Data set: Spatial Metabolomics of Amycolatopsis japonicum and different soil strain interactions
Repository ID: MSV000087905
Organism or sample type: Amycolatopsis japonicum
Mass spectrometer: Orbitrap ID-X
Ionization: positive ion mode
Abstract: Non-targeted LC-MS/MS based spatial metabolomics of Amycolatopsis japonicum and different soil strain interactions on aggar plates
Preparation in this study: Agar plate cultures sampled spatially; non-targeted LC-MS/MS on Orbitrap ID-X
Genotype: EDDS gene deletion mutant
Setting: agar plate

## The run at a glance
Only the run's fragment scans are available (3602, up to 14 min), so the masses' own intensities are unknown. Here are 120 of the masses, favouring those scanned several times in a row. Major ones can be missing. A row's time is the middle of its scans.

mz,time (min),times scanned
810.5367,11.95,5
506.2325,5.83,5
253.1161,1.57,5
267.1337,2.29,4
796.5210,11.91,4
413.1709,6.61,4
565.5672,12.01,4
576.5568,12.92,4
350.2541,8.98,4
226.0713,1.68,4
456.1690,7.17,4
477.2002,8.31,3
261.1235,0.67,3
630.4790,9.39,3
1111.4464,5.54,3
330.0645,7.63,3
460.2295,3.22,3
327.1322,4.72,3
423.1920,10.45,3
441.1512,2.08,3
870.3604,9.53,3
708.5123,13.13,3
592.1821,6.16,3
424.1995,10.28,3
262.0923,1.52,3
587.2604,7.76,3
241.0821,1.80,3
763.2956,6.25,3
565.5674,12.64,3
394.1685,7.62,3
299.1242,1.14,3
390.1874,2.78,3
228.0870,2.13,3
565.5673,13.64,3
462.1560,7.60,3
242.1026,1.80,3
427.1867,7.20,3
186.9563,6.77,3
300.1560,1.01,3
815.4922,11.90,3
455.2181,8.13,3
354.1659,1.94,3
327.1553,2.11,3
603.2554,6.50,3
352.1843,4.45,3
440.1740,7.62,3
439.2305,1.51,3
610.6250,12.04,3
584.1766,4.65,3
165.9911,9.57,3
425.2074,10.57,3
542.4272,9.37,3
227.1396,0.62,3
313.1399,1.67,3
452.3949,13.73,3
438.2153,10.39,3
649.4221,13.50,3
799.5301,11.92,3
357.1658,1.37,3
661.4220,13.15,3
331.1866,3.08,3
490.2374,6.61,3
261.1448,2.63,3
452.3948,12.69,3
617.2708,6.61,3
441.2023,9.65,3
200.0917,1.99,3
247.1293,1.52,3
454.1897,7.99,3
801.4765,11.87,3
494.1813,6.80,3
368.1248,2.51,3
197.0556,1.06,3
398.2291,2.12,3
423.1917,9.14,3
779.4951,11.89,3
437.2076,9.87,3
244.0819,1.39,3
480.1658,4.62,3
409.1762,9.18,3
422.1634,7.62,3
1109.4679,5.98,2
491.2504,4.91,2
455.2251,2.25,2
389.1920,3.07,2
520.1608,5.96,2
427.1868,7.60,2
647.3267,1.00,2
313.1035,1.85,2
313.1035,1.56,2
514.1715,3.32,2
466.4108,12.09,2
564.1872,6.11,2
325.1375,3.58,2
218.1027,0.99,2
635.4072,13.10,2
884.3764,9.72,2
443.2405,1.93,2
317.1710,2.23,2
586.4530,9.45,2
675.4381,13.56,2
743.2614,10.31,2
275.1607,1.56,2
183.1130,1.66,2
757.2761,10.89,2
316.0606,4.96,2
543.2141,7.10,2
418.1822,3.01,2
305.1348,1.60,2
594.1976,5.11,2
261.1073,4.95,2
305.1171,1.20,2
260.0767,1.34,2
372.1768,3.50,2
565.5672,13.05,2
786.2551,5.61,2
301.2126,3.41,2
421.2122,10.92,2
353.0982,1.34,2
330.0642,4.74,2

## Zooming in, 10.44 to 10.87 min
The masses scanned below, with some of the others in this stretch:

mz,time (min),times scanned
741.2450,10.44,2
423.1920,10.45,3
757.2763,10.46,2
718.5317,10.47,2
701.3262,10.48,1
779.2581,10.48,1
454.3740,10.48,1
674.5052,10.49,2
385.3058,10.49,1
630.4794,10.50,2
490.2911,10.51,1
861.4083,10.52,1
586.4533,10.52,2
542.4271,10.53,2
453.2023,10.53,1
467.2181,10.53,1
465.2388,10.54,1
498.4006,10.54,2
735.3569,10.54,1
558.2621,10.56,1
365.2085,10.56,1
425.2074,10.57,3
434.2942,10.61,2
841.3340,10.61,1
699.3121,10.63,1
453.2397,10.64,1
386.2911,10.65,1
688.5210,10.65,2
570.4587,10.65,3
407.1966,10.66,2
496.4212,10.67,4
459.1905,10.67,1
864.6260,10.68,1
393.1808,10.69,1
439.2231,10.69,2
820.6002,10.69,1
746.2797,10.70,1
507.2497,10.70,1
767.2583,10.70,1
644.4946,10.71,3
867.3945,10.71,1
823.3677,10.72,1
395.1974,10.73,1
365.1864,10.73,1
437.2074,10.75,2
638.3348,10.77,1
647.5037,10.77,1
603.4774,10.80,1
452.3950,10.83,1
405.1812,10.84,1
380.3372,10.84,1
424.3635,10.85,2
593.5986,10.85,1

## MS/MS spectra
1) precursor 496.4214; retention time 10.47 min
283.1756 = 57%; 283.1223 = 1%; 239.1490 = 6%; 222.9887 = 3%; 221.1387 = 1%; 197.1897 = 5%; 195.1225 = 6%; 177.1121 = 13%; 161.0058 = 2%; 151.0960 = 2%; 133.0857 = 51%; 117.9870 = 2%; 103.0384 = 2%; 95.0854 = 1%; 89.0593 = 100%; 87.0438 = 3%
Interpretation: Peaks explained: 283.1756 C12H27O7+, 239.1490 C10H23O6+, 197.1897 C13H25O+, 195.1225 C8H19O5+. C26H58NO7+; most likely C26H54O7 as [M+NH4]+. No structure assigned. Estimated probability 0.92. Class: Organooxygen compounds.

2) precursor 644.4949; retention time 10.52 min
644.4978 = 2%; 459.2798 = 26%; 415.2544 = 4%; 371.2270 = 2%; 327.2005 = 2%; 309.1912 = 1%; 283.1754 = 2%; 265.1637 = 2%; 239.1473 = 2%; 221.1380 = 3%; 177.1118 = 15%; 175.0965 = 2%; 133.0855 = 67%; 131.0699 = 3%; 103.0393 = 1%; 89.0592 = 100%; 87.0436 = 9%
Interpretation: C32H70NO11+; most likely C32H66O11 as [M+NH4]+. No structure assigned. Estimated probability 0.90. Class: Organooxygen compounds.
Candidates for C32H66O11 [M+NH4]+, with the chance of each:
- CCCCCCCCCCCCOCCOCCOCCOCCOCCOCCOCCOCCOCCOCCO (0.37)
- CC(C)CC(C)CC(CC(C)C)OCCOCCOCCOCCOCCOCCOCCOCCOCCOCCO (0.06)
- CCCCCCCCCCC(C)OCCOCCOCCOCCOCCOCCOCCOCCOCCOCCO (in silico) (0.04)
- other (0.53)

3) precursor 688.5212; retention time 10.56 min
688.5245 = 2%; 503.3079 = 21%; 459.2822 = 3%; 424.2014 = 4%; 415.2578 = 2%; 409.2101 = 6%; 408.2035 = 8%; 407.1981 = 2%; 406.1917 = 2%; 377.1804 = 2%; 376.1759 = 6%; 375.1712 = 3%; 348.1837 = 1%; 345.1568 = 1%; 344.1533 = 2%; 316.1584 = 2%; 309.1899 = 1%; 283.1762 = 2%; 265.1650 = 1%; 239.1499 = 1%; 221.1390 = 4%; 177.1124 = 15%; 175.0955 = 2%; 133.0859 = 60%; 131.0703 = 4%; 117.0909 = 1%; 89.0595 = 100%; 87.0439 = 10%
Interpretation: Peaks explained: 133.0859 C6H13O3+, 89.0595 C4H9O2+. C34H74NO12+; most likely C34H70O12 as [M+NH4]+. No structure assigned. Estimated probability 0.88.
Candidates for C34H70O12 [M+NH4]+, with the chance of each:
- CCCCCCCCCCCCOCCOCCOCCOCCOCCOCCOCCOCCOCCOCCOCCO (0.36)
- CCCCCCCCCCC(C)OCCOCCOCCOCCOCCOCCOCCOCCOCCOCCOCCO (in silico) (0.04)
- other (0.60)

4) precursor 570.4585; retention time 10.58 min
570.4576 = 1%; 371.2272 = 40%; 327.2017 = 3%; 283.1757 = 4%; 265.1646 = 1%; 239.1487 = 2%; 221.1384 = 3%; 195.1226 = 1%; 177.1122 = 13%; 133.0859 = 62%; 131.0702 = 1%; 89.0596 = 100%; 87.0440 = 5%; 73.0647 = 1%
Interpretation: Fragments: 371.2272 C16H35O9+, 283.1757 C12H27O7+, 177.1122 C8H17O4+, 133.0859 C6H13O3+, 89.0596 C4H9O2+, 87.0440 C4H7O2+. C29H64NO9+; most likely C29H60O9 as [M+NH4]+. No structure assigned. Estimated probability 0.96. Class: Organooxygen compounds.
Candidates for C29H60O9 [M+NH4]+, with the chance of each:
- CCCCCCCCCCCC(C)OCCOCCOCCOCCOCCOCCOCCOCCO (0.26)
- CCCCCCCCCCCCCOCCOCCOCCOCCOCCOCCOCCOCCO (0.14)
- CCCCCCCCCCC(CC)OCCOCCOCCOCCOCCOCCOCCOCCO (in silico) (0.04)
- CCCCCCC(CCCCCC)OCCOCCOCCOCCOCCOCCOCCOCCO (in silico) (0.03)
- other (0.53)

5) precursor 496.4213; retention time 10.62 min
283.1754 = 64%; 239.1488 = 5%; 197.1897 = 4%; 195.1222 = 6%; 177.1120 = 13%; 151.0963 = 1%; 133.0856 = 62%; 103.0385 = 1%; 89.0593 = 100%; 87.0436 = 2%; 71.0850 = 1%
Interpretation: C26H58NO7+; most likely C26H54O7 as [M+NH4]+. No structure assigned. Estimated probability 0.92. Class: Organooxygen compounds.

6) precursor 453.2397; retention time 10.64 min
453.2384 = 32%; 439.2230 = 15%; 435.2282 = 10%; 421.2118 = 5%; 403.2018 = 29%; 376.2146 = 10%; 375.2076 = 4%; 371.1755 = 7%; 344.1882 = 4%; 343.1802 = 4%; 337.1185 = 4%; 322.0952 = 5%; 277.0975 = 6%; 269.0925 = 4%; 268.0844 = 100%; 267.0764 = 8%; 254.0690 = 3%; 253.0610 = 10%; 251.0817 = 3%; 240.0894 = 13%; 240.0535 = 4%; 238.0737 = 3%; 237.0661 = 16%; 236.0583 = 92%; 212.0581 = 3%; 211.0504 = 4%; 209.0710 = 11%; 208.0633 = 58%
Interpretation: Tentative formulas, best first: C26H33N2O5+ 0.38. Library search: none.

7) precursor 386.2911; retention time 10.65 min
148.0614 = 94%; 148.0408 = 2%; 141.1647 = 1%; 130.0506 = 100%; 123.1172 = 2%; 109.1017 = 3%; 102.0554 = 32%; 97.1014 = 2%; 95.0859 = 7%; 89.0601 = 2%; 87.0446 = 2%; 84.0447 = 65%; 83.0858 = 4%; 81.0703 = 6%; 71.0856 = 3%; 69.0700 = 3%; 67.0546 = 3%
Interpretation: N-Palmitoyl glutamic acid, CCCCCCCCCCCCCCCC(=O)NC(CCC(=O)O)C(=O)O or a close isomer (C21H39NO5, [M+H]+). Estimated probability 0.91. Class: Carboxylic acids and derivatives.

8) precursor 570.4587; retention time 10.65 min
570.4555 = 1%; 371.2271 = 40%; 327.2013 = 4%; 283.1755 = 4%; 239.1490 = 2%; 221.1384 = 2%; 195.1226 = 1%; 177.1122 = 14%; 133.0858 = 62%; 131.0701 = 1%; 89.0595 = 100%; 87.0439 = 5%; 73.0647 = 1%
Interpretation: Assigned ions: 133.0858 C6H13O3+, 89.0595 C4H9O2+. C29H64NO9+; most likely C29H60O9 as [M+NH4]+. No structure assigned. Estimated probability 0.96.
Candidates for C29H60O9 [M+NH4]+, with the chance of each:
- CCCCCCCCCCCC(C)OCCOCCOCCOCCOCCOCCOCCOCCO (0.26)
- CCCCCCCCCCCCCOCCOCCOCCOCCOCCOCCOCCOCCO (0.14)
- CCCCCCCCCCC(CC)OCCOCCOCCOCCOCCOCCOCCOCCO (in silico) (0.04)
- CCCCCCC(CCCCCC)OCCOCCOCCOCCOCCOCCOCCOCCO (in silico) (0.03)
- other (0.53)

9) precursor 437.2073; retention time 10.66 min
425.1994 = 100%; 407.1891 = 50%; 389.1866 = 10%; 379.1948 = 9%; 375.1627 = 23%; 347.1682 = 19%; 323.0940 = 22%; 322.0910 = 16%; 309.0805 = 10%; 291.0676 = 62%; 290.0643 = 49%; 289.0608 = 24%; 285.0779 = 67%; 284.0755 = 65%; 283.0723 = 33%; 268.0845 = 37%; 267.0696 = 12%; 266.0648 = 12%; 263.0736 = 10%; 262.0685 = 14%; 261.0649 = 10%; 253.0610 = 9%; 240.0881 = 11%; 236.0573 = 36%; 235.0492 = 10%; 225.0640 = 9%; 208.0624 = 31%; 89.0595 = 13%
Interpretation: Composition C25H29N2O5+; not identified further. A better scan would help confirm this.

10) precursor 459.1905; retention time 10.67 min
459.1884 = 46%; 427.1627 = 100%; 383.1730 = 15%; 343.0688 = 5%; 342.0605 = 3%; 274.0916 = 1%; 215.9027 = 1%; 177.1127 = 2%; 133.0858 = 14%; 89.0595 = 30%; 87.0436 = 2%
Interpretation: Neutral losses: CH4O to 427.1627. C25H28N2NaO5+; most likely C25H28N2O5 as [M+Na]+. No structure assigned. Another ion of the same compound would help confirm this. Estimated probability 0.87.

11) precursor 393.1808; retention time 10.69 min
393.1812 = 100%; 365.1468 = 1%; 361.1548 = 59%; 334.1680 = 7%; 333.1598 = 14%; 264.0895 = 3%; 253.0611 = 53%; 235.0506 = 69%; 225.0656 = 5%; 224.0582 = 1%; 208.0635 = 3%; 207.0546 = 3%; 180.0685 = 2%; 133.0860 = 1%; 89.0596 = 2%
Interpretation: Neutral losses: CH4O to 361.1548, C2H4O2 to 333.1598. Tentative formulas, best first: C23H25N2O4+ 0.83. Top candidate: [M+H]+ of C23H24N2O4. If C23H25N2O4+: assigned product ions: 361.1548 C22H21N2O3+, 333.1598 C21H21N2O2+, 253.0611 C14H9N2O3+, 225.0656 C13H9N2O2+, 207.0546 C13H7N2O+. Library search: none.

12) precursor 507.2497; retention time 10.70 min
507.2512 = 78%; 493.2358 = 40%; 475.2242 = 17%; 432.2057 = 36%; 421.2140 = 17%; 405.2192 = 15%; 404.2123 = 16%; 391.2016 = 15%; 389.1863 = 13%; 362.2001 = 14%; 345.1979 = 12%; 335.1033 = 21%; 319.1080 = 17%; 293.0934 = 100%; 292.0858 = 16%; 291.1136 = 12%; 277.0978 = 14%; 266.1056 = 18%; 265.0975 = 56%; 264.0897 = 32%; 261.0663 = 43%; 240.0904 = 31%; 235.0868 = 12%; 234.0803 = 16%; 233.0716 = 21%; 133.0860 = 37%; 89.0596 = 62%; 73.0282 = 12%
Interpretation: Small ions: 133.0860 C6H13O3+, 89.0596 C4H9O2+, 73.0282 C3H5O2+. Possible markers: 133.0860 (polyethylene glycol unit), 89.0596 (polyethylene glycol unit). No formula scored well. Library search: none.

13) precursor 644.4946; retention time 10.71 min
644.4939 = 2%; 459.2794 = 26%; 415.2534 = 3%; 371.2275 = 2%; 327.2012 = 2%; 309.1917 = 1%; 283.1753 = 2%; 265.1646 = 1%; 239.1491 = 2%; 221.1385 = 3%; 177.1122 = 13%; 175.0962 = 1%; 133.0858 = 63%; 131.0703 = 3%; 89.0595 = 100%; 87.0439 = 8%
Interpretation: Assigned product ions: 459.2794 C20H43O11+, 177.1122 C8H17O4+, 133.0858 C6H13O3+, 89.0595 C4H9O2+. C32H70NO11+; most likely C32H66O11 as [M+NH4]+. No structure assigned. Estimated probability 0.90. Class: Organooxygen compounds.
Candidates for C32H66O11 [M+NH4]+, with the chance of each:
- CCCCCCCCCCCCOCCOCCOCCOCCOCCOCCOCCOCCOCCOCCO (0.37)
- CC(C)CC(C)CC(CC(C)C)OCCOCCOCCOCCOCCOCCOCCOCCOCCOCCO (0.06)
- CCCCCCCCCCC(C)OCCOCCOCCOCCOCCOCCOCCOCCOCCOCCO (in silico) (0.04)
- other (0.53)

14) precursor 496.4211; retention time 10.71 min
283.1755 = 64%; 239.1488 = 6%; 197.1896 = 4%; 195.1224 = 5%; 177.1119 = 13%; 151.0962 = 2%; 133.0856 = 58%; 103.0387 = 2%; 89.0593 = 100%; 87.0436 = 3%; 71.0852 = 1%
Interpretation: C26H58NO7+; most likely C26H54O7 as [M+NH4]+. No structure assigned. Estimated probability 0.92. Class: Organooxygen compounds.

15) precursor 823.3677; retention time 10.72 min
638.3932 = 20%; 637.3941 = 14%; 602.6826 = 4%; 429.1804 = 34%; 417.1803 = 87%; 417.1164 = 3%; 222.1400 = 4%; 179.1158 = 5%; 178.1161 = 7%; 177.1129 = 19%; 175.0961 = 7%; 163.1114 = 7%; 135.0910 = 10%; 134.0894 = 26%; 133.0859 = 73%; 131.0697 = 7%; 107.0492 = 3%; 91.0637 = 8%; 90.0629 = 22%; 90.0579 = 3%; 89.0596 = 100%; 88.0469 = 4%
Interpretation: Small ions: 163.1114 C11H15O+, 133.0859 C6H13O3+, 131.0697 C6H11O3+, 89.0596 C4H9O2+. Possible markers: 133.0859 (polyethylene glycol unit), 89.0596 (polyethylene glycol unit). No formula scored well. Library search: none.

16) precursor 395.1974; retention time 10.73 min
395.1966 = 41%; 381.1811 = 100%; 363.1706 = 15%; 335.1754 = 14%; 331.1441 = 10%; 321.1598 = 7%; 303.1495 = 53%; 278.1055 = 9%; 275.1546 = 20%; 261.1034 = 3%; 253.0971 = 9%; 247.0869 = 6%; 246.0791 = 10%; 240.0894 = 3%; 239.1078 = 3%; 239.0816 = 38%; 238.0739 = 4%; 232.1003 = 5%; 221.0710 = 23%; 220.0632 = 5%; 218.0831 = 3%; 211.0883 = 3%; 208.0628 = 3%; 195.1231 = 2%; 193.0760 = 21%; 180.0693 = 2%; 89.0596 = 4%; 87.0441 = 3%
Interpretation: Neutral losses: CH4O to 363.1706, C2H4O2 to 335.1754. C23H27N2O4+; most likely C23H26N2O4 as [M+H]+. No structure assigned. Estimated probability 0.80.

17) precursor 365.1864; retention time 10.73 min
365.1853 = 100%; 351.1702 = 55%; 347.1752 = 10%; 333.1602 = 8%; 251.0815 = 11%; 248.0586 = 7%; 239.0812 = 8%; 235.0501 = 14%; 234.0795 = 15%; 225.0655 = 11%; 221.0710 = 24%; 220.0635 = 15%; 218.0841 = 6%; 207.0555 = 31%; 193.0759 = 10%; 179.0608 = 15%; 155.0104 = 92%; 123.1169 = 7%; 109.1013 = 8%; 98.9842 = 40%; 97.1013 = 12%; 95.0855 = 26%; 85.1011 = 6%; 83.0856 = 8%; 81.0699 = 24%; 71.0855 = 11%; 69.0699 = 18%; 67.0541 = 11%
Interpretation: Neutral losses: H2O to 347.1752. Small ions: 97.1013 C7H13+, 95.0855 C7H11+, 81.0699 C6H9+, 69.0699 C5H9+, 67.0541 C5H7+. No formula scored well. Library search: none.

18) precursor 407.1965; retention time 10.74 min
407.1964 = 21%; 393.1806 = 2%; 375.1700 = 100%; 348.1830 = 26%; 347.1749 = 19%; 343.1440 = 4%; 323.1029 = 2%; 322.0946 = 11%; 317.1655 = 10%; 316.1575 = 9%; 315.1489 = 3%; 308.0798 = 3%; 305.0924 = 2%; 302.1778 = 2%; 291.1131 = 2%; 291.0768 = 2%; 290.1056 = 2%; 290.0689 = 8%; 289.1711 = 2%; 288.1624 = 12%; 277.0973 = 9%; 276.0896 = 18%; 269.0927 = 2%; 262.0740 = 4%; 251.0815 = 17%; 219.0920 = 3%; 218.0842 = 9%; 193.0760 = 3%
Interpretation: Neutral losses: CH4O to 375.1700, C2H4O2 to 347.1749. C24H27N2O4+; most likely C24H26N2O4 as [M+H]+. No structure assigned. Estimated probability 0.83. Class: Diazanaphthalenes.

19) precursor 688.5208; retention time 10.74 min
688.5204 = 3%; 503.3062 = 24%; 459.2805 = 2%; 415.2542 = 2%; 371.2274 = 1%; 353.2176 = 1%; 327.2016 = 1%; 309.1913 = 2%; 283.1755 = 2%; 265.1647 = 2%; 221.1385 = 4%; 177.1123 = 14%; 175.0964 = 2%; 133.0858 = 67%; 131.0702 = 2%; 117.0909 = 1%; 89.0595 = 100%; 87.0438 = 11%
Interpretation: Assigned ions: 503.3062 C22H47O12+, 221.1385 C10H21O5+, 177.1123 C8H17O4+, 133.0858 C6H13O3+, 89.0595 C4H9O2+, 87.0438 C4H7O2+. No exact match. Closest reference: Polidocanol, CCCCCCCCCCCCOCCOCCOCCOCCOCCOCCOCCOCCOCCO ([M+NH4]+ 600.4681), shifted by +88.0524 (+C4H8O2). (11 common, 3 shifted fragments) Ion C34H74NO12+, neutral C34H70O12. The link is tentative.

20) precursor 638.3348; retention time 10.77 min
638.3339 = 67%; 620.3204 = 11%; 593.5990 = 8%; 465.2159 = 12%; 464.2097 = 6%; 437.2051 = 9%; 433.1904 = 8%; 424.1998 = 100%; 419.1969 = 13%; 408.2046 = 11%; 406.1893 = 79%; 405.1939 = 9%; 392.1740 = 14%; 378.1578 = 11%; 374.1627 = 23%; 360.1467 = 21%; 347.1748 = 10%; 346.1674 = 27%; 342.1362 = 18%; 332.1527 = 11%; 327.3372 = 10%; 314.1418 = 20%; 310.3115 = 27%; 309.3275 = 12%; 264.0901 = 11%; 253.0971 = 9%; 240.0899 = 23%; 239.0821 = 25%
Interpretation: No formula scored well. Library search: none.

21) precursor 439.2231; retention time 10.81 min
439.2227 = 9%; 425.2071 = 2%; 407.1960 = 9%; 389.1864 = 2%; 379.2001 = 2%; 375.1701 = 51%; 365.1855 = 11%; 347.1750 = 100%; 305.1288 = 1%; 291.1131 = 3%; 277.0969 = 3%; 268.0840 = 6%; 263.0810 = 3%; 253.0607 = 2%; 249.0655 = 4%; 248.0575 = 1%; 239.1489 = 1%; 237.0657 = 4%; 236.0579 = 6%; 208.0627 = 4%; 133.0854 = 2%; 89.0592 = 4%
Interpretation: C25H31N2O5+; most likely C25H30N2O5 as [M+H]+. No structure assigned. Estimated probability 1.00. Class: Diazanaphthalenes.
Candidates for C25H30N2O5 [M+H]+, with the chance of each:
- streptophenazine M, COC(=O)c1cccc2nc3c(C(O)C(CCCCC(C)C)C(=O)OC)cccc3nc12 (0.23)
- Streptophenazine F, COC(=O)c1cccc2nc3c(C(C(=O)OC)C(O)CCCCC(C)C)cccc3nc12 (0.08)
- Streptophenazine G, CCC(C)CCCC(O)C(C(=O)OC)c1cccc2nc3c(C(=O)OC)cccc3nc12 (0.04)
- other (0.65)

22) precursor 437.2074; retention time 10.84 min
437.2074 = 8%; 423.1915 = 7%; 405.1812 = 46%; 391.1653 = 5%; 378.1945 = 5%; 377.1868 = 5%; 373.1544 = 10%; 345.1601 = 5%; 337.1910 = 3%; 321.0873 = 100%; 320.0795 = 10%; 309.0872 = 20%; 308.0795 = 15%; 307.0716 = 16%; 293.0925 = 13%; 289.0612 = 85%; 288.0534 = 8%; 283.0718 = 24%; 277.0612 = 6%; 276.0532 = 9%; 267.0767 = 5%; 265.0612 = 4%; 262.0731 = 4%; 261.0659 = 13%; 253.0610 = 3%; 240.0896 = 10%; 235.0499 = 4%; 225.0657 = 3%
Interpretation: Elutes with scan 10, and together they fit one molecule, C25H28N2O5, as [M+Na]+ there and [M+H]+ here. That would make the ion C25H29N2O5+.
Candidates for C25H28N2O5 [M+H]+, with the chance of each:
- COC(=O)c1cccc2nc3c(C(=O)C(CCCCC(C)C)C(=O)OC)cccc3nc12 (0.07)
- Oxo-streptophenazine G, CCC(C)CCCC(C(=O)OC)C(=O)c1cccc2nc3c(C(=O)OC)cccc3nc12 (0.06)
- other (0.87)

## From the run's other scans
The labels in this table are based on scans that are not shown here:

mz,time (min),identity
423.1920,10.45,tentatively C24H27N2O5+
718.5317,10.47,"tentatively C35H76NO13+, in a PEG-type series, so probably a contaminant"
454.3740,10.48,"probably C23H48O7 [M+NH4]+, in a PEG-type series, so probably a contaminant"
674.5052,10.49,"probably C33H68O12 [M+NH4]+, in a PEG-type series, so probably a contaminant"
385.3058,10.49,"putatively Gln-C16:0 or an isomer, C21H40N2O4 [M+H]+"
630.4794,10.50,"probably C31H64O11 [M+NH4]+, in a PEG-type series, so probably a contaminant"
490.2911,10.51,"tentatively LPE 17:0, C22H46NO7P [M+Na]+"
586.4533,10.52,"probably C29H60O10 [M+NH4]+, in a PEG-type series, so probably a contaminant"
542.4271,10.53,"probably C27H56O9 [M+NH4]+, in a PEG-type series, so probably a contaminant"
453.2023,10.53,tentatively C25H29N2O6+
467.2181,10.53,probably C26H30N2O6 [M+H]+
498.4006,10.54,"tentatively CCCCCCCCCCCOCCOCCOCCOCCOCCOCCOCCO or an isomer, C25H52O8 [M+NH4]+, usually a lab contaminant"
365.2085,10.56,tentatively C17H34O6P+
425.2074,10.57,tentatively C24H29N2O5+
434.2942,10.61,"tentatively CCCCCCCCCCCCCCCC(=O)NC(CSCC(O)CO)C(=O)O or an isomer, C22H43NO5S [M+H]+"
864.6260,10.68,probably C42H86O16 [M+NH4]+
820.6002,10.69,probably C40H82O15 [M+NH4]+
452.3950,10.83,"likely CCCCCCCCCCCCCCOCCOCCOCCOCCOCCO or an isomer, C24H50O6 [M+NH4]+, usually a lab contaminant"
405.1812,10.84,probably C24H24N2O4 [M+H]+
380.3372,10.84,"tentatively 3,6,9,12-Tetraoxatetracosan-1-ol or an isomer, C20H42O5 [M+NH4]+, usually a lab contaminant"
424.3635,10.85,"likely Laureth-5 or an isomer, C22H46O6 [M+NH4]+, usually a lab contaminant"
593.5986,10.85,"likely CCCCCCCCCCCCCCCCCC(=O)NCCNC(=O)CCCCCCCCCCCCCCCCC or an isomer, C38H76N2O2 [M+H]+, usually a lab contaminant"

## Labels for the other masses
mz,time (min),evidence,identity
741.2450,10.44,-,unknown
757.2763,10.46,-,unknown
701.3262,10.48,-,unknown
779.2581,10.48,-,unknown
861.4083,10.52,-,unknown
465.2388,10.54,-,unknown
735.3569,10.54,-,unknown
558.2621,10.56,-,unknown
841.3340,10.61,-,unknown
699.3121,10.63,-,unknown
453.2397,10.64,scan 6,unknown
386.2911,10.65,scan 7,"N-Palmitoyl glutamic acid or an isomer, C21H39NO5 [M+H]+"
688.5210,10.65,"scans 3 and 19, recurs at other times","probably C34H70O12 [M+NH4]+ (perhaps background, or a peak's tail)"
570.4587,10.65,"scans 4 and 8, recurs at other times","probably C29H60O9 [M+NH4]+ (perhaps background, or a peak's tail)"
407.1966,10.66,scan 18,probably C24H26N2O4 [M+H]+
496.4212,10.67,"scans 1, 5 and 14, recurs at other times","probably C26H54O7 [M+NH4]+ (perhaps background, or a peak's tail)"
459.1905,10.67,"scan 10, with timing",probably [M+Na]+ of the molecule that gives 437.2074 (C25H28N2O5)
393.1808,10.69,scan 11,unknown
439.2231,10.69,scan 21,probably C25H30N2O5 [M+H]+
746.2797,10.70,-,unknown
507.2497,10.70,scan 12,unknown
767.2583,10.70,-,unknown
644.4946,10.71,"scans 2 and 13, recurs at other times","probably C32H66O11 [M+NH4]+ (perhaps background, or a peak's tail)"
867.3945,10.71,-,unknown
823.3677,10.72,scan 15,unknown
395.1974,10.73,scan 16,probably C23H26N2O4 [M+H]+
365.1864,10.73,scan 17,unknown
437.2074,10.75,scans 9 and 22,probably C25H28N2O5 [M+H]+
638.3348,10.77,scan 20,unknown
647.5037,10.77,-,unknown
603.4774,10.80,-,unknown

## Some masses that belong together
- At 10.75 min, 2 masses probably come from one molecule, C25H28N2O5: 437.2074 [M+H]+ and 459.1905 [M+Na]+.